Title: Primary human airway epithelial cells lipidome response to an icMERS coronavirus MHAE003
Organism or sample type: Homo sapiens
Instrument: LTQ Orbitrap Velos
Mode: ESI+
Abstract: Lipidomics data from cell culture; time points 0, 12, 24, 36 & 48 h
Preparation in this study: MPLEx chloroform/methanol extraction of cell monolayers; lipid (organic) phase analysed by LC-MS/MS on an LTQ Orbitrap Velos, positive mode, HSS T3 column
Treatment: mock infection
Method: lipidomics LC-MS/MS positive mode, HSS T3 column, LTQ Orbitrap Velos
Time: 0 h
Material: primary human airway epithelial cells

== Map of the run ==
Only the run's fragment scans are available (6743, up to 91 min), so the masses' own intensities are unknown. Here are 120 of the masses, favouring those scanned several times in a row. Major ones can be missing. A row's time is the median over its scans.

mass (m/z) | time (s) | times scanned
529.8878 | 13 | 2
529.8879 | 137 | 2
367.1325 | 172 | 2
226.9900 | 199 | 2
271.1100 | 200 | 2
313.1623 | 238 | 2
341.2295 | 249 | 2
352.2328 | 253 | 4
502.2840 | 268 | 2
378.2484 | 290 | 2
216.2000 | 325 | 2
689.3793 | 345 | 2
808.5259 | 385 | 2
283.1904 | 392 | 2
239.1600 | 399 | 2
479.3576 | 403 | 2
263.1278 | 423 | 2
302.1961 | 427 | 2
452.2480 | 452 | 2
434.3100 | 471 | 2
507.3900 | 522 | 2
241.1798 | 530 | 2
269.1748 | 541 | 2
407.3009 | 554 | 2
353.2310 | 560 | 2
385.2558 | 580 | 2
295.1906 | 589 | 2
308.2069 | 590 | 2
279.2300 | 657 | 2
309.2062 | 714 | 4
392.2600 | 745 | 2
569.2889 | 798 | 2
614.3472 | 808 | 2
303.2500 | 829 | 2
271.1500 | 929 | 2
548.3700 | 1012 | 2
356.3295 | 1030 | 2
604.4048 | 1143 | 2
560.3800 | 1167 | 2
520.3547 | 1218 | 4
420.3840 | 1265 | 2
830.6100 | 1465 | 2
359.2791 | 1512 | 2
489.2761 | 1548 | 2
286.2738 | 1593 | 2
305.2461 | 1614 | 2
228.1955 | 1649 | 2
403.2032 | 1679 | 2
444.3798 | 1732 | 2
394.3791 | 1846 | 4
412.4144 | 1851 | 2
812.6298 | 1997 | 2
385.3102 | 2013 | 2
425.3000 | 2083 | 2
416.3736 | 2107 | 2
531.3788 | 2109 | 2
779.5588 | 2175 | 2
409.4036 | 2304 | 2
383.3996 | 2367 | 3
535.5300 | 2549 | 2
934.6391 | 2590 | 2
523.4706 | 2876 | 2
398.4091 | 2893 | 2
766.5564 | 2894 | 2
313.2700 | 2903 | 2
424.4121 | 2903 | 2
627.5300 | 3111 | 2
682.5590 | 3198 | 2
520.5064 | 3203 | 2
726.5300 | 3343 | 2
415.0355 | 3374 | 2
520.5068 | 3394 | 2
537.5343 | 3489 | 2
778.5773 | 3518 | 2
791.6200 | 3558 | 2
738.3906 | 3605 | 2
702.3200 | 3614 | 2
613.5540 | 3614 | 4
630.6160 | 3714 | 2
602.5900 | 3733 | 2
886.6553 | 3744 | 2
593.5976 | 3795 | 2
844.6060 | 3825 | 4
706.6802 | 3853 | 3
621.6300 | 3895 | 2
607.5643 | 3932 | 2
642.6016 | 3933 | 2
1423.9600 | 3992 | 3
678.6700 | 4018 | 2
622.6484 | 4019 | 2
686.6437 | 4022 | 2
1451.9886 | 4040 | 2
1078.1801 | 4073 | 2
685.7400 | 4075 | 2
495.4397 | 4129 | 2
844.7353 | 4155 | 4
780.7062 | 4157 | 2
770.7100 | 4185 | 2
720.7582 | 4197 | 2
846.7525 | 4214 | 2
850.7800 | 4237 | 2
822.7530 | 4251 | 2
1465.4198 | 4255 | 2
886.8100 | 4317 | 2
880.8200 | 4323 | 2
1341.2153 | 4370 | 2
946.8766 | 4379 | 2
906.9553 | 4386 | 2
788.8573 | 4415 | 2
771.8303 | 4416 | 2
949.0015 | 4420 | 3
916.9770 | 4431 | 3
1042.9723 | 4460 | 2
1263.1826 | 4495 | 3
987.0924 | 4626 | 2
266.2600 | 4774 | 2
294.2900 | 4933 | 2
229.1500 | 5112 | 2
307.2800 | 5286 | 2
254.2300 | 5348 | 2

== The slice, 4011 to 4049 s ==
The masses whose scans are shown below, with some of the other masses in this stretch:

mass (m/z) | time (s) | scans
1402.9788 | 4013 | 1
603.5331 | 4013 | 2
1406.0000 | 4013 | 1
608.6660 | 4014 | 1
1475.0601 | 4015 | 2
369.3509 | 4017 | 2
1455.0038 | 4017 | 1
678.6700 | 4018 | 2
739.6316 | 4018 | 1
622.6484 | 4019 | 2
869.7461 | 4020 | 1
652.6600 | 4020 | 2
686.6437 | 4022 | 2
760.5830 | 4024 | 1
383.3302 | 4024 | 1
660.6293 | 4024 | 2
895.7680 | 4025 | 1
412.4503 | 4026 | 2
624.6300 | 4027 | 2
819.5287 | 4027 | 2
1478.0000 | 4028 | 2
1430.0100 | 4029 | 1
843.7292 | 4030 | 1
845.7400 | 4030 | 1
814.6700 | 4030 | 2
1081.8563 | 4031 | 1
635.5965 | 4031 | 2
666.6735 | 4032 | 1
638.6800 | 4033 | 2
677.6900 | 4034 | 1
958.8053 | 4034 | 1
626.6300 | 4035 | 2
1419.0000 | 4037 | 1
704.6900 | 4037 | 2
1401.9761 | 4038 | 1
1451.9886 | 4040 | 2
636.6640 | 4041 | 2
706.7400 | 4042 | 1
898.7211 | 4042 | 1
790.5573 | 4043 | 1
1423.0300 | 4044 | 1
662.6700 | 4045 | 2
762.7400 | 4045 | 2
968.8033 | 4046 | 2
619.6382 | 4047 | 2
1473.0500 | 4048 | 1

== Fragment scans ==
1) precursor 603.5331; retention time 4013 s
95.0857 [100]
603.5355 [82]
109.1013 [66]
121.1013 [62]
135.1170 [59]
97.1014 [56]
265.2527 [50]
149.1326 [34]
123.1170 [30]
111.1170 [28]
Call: The ion is C39H71O4+.
Assigned peaks:
- 95.0857: C7H11+
- 97.1014: C7H13+
- 109.1013: C8H13+
- 111.1170: C8H15+
- 121.1013: C9H13+
- 123.1170: C9H15+
- 135.1170: C10H15+
- 149.1326: C11H17+
- 265.2527: C18H33O+
- 603.5355: C39H71O4+ precursor

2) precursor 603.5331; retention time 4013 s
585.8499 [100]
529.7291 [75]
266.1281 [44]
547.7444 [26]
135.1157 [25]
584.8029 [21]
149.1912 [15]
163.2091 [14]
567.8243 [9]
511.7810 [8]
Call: Ion formula probably C39H71O4+.

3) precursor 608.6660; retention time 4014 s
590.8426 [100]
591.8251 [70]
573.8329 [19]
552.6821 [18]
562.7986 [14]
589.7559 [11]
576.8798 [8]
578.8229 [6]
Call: Ion formula probably C41H86NO+. A better scan would help confirm this.

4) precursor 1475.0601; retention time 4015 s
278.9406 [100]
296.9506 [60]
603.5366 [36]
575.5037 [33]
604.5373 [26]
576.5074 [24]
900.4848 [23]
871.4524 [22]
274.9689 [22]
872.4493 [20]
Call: No confident match or formula.

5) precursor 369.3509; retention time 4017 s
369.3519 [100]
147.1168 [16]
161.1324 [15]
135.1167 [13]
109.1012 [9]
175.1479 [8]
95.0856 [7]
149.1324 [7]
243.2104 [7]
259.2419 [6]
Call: The ion is C27H45+. Likely class: Steroids and steroid derivatives.
Assigned peaks:
- 95.0856: C7H11+
- 109.1012: C8H13+
- 135.1167: C10H15+
- 147.1168: C11H15+
- 149.1324: C11H17+
- 161.1324: C12H17+
- 175.1479: C13H19+ (C14H26 lost)
- 243.2104: C18H27+ (C9H18 lost)
- 259.2419: C19H31+ (C8H14 lost)
- 369.3519: C27H45+ precursor

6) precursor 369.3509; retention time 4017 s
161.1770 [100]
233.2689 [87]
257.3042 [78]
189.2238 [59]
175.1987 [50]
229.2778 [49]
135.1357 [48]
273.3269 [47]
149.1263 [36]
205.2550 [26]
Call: The ion is C27H45+. A better scan would help confirm this. Some main peaks are unassigned, so the spectrum may be mixed.

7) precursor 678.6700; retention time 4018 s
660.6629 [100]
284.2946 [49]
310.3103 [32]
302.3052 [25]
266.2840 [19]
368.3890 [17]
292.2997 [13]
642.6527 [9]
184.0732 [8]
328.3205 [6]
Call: Ion C44H88NO3+, likely [M+H]+ of C44H87NO3; structure open. Likely class: Sphingolipids.
Assigned peaks:
- 266.2840: C18H36N+
- 284.2946: C18H38NO+
- 292.2997: C20H38N+
- 302.3052: C18H40NO2+
- 310.3103: C20H40NO+
- 328.3205: C20H42NO2+
- 368.3890: C24H50NO+
- 642.6527: C44H84NO+ (2 H2O lost)
- 660.6629: C44H86NO2+ (H2O lost)

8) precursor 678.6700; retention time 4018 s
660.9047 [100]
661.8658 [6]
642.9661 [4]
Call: The ion is C44H88NO3+. A better scan would help confirm this. Some main peaks are unassigned, so the spectrum may be mixed.

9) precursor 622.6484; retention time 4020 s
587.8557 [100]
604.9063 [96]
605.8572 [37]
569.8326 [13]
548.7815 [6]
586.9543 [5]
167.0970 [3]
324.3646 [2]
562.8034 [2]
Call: The ion is C41H84NO2+. A better scan would help confirm this.

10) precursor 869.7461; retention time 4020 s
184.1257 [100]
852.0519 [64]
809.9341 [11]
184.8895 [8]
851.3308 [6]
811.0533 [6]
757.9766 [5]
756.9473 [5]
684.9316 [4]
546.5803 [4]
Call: Probably SM 46:2;O2, C51H101N2O6P, as [M+H]+. A better scan would help confirm this.

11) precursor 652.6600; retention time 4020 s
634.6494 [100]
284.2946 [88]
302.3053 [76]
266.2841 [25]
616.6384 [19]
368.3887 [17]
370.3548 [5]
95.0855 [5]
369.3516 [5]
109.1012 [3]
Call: Ion C42H86NO3+, likely [M+H]+ of C42H85NO3; structure open. Likely class: Sphingolipids.
Assigned peaks:
- 95.0855: C7H11+
- 266.2841: C18H36N+
- 284.2946: C18H38NO+
- 302.3053: C18H40NO2+
- 368.3887: C24H50NO+
- 616.6384: C42H82NO+ (2 H2O lost)
- 634.6494: C42H84NO2+ (H2O lost)

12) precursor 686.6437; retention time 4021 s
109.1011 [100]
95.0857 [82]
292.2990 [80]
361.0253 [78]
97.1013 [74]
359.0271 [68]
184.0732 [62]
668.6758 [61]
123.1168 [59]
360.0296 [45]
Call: Small ions: 123.1168 C9H15+, 109.1011 C8H13+, 97.1013 C7H13+, 95.0857 C7H11+.

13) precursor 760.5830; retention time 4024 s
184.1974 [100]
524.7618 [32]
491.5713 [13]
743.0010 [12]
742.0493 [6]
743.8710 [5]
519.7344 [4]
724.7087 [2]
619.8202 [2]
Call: Ion formula probably C42H83NO8P+. Some main peaks are unassigned, so the spectrum may be mixed.

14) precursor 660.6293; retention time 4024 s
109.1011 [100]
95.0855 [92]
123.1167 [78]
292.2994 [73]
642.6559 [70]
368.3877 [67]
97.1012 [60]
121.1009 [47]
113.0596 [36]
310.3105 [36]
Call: Candidate ion formulas, none certain: C43H82NO3+ 0.72. If C43H82NO3+: assigned ions: 368.3877 C24H50NO+, 310.3105 C20H40NO+, 292.2994 C20H38N+, 123.1167 C9H15+, 121.1009 C9H13+, 113.0596 C6H9O2+, 109.1011 C8H13+, 97.1012 C7H13+, 95.0855 C7H11+.

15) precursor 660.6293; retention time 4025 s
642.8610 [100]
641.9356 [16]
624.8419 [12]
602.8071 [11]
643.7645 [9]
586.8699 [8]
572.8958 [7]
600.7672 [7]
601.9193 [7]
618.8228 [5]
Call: Reads as inorganic or metal-containing ion.

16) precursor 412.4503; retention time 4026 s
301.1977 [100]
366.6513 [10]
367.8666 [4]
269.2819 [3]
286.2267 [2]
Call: The ion is C27H58NO+. A better scan would help confirm this.

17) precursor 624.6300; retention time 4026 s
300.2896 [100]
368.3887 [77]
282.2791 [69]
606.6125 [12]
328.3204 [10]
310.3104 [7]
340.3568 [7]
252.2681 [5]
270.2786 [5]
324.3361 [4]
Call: Probably Cer 40:0;O2, C40H81NO3, as [M+H]+.
Assigned peaks:
- 252.2681: C17H34N+
- 270.2786: C17H36NO+
- 282.2791: C18H36NO+
- 300.2896: C18H38NO2+
- 310.3104: C20H40NO+
- 328.3204: C20H42NO2+
- 340.3568: C22H46NO+
- 368.3887: C24H50NO+

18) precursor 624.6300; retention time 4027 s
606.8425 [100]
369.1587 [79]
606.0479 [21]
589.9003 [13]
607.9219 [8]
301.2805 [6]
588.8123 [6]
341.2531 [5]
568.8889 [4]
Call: The ion is C40H82NO3+. A better scan would help confirm this.

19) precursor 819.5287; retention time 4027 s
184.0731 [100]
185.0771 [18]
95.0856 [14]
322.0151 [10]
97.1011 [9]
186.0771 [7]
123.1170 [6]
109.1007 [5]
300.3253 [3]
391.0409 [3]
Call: Small ions: 123.1170 C9H15+, 109.1007 C8H13+, 97.1011 C7H13+, 95.0856 C7H11+.

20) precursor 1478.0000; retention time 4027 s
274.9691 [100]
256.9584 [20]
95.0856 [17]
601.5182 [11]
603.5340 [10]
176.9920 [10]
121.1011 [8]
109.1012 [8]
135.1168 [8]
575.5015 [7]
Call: Tentatively the lipid CL 72:5 (C81H148O17P2, [M+Na]+).
Assigned peaks:
- 95.0856: C7H11+
- 109.1012: C8H13+
- 121.1011: C9H13+
- 135.1168: C10H15+
- 176.9920: C3H7NaO5P+
- 256.9584: C3H8NaO8P2+
- 274.9691: C3H10NaO9P2+

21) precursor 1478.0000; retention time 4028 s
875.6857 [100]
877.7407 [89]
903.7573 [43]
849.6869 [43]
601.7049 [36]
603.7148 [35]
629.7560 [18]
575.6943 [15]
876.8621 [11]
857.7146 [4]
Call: Ion formula probably C81H148NaO17P2+. A better scan would help confirm this. Some main peaks are unassigned, so the spectrum may be mixed.

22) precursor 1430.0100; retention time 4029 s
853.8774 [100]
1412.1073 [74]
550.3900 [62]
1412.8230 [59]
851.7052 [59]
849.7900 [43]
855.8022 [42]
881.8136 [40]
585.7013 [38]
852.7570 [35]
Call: Ion formula probably C79H147O17P2+. Another ion of the same compound would help confirm this. Some main peaks are unassigned, so the spectrum may be mixed.

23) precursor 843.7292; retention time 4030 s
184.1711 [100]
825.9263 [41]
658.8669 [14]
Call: The ion is C49H100N2O6P+. A better scan would help confirm this.

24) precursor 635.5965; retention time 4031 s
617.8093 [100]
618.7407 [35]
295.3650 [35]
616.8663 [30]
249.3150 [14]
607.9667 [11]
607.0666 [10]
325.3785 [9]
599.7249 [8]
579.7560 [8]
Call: Reads as inorganic or metal-containing ion.

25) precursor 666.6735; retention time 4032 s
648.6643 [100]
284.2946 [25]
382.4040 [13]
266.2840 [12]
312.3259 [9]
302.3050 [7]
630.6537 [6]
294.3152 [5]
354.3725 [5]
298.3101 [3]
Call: Tentatively the lipid Cer 43:0;O2 (C43H87NO3, [M+H]+).
Assigned peaks:
- 266.2840: C18H36N+
- 284.2946: C18H38NO+
- 294.3152: C20H40N+
- 302.3050: C18H40NO2+
- 312.3259: C20H42NO+
- 354.3725: C23H48NO+
- 382.4040: C25H52NO+
- 630.6537: C43H84NO+ (2 H2O lost)
- 648.6643: C43H86NO2+ (H2O lost)

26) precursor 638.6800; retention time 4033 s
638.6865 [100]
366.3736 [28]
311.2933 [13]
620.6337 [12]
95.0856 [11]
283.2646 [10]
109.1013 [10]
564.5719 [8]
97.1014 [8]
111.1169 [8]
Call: Small ions: 111.1169 C8H15+, 109.1013 C8H13+, 97.1014 C7H13+, 95.0856 C7H11+.

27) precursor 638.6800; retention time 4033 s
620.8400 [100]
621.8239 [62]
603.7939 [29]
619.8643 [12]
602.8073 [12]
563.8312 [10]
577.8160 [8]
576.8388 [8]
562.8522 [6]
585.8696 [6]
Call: Ion formula probably C42H88NO2+.

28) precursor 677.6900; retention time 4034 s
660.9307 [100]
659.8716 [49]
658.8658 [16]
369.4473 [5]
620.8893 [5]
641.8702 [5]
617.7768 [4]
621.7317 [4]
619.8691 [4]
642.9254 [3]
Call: Reads as inorganic or metal-containing ion.

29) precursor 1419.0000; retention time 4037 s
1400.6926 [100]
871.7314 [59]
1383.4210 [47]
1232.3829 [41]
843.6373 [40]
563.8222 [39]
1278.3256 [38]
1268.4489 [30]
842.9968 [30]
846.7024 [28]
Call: Ion formula probably C77H146NO17P2+. A better scan would help confirm this. Some main peaks are unassigned, so the spectrum may be mixed.

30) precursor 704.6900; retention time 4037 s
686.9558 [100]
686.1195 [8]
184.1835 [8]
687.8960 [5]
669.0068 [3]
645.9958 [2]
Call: Ion formula probably C46H90NO3+. Another ion of the same compound would help confirm this.

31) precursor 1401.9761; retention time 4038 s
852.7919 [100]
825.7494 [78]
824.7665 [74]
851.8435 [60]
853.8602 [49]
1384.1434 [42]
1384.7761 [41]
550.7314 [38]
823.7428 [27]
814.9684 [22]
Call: Ion formula probably C77H143O17P2+. Another ion of the same compound would help confirm this. Some main peaks are unassigned, so the spectrum may be mixed.

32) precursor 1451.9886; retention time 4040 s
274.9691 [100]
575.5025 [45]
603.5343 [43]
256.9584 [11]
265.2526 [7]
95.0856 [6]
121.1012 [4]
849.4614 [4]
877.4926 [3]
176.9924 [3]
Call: Ion C79H146NaO17P2+, likely [M+Na]+ of C79H146O17P2; structure open. Likely class: Glycerophospholipids.
Assigned peaks:
- 95.0856: C7H11+
- 121.1012: C9H13+
- 256.9584: C3H8NaO8P2+
- 265.2526: C18H33O+
- 274.9691: C3H10NaO9P2+

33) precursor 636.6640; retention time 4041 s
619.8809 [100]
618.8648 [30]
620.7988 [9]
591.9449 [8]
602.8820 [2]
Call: The ion is C42H86NO2+. A better scan would help confirm this. Some main peaks are unassigned, so the spectrum may be mixed.

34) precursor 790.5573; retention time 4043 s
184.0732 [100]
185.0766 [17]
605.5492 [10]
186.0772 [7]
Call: Ion C42H81NO10P+, likely [M+H]+ of C42H80NO10P; structure open. Likely class: Glycerophospholipids.
Assigned peaks:
- 184.0732: C5H15NO4P+
- 605.5492: C39H73O4+ (C3H8NO6P lost)

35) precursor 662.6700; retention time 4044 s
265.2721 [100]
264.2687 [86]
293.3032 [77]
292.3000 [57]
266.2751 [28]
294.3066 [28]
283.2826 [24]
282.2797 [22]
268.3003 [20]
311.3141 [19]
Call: Ion formula probably C44H86NO2+. What was isolated is the M+2 isotope of that ion.

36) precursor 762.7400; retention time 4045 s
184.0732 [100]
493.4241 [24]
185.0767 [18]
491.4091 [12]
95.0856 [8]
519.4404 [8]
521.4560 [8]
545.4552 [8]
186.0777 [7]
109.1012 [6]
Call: Small ions: 109.1012 C8H13+, 95.0856 C7H11+.

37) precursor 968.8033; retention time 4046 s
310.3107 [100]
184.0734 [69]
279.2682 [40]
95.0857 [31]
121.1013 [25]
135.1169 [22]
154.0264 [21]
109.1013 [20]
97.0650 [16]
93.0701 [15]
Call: Ion C57H111NO8P+, likely [M+H]+ of C57H110NO8P; structure open.
Candidates for C57H110NO8P [M+H]+, with the chance of each:
- CCCCCCCCC=CCCCCCCCC(=O)OC(COC=CCCCCCCCCCCCCCC)COP(=O)(O)OCCNC(=O)CCCCCCCCCCCCCCCCC, p=0.10
- other, p=0.90
Assigned peaks:
- 93.0701: C7H9+
- 95.0857: C7H11+
- 97.0650: C6H9O+
- 109.1013: C8H13+
- 121.1013: C9H13+
- 135.1169: C10H15+
- 154.0264: C3H9NO4P+
- 184.0734: C5H15NO4P+
- 279.2682: C19H35O+
- 310.3107: C20H40NO+

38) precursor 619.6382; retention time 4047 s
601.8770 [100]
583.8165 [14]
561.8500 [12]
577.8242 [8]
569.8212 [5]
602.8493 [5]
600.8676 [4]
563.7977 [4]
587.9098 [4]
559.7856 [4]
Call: Reads as inorganic or metal-containing ion.

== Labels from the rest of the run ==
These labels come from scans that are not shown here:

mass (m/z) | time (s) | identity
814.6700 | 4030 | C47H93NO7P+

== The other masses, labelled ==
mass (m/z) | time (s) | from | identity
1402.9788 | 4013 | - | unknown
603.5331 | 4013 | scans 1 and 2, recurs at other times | C39H71O4+ (perhaps background, or a peak's tail)
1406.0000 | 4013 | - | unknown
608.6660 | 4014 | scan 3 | tentatively C41H86NO+
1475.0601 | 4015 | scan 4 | unknown
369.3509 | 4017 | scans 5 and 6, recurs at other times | C27H45+ (perhaps background, or a peak's tail)
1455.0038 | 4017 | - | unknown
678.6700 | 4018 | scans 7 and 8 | probably C44H87NO3 [M+H]+
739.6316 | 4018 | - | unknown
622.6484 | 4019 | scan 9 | probably C41H84NO2+
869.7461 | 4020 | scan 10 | likely SM 46:2;O2, C51H101N2O6P [M+H]+
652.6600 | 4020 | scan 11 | probably C42H85NO3 [M+H]+
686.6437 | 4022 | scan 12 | unknown
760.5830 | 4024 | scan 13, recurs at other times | tentatively C42H83NO8P+ (the spectrum may be mixed) (perhaps background, or a peak's tail)
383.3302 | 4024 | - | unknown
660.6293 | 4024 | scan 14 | unknown
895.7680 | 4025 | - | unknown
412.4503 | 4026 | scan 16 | probably C27H58NO+
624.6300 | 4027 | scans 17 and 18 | likely Cer 40:0;O2, C40H81NO3 [M+H]+
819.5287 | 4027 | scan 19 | unknown
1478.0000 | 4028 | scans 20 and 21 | tentatively CL 72:5, C81H148O17P2 [M+Na]+
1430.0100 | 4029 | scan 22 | tentatively C79H147O17P2+ (the spectrum may be mixed)
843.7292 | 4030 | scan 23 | probably C49H100N2O6P+
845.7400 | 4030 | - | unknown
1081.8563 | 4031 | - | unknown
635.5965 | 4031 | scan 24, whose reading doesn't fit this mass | unknown
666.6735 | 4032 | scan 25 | tentatively Cer 43:0;O2, C43H87NO3 [M+H]+
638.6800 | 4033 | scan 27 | tentatively C42H88NO2+
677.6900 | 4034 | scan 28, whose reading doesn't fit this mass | unknown
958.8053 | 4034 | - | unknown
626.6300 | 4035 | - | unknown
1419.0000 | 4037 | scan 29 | tentatively C77H146NO17P2+ (the spectrum may be mixed)
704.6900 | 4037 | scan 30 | tentatively C46H90NO3+
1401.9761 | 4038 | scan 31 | tentatively C77H143O17P2+ (the spectrum may be mixed)
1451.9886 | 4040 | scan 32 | probably C79H146O17P2 [M+Na]+
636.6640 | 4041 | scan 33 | probably C42H86NO2+ (the spectrum may be mixed)
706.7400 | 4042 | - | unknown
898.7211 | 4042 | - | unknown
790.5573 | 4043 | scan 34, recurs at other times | probably C42H80NO10P [M+H]+ (perhaps background, or a peak's tail)
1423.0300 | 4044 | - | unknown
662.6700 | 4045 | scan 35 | perhaps an isotope peak of C44H86NO2+
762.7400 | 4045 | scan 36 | unknown
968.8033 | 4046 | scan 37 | probably C57H110NO8P [M+H]+
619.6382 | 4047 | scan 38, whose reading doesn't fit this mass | unknown
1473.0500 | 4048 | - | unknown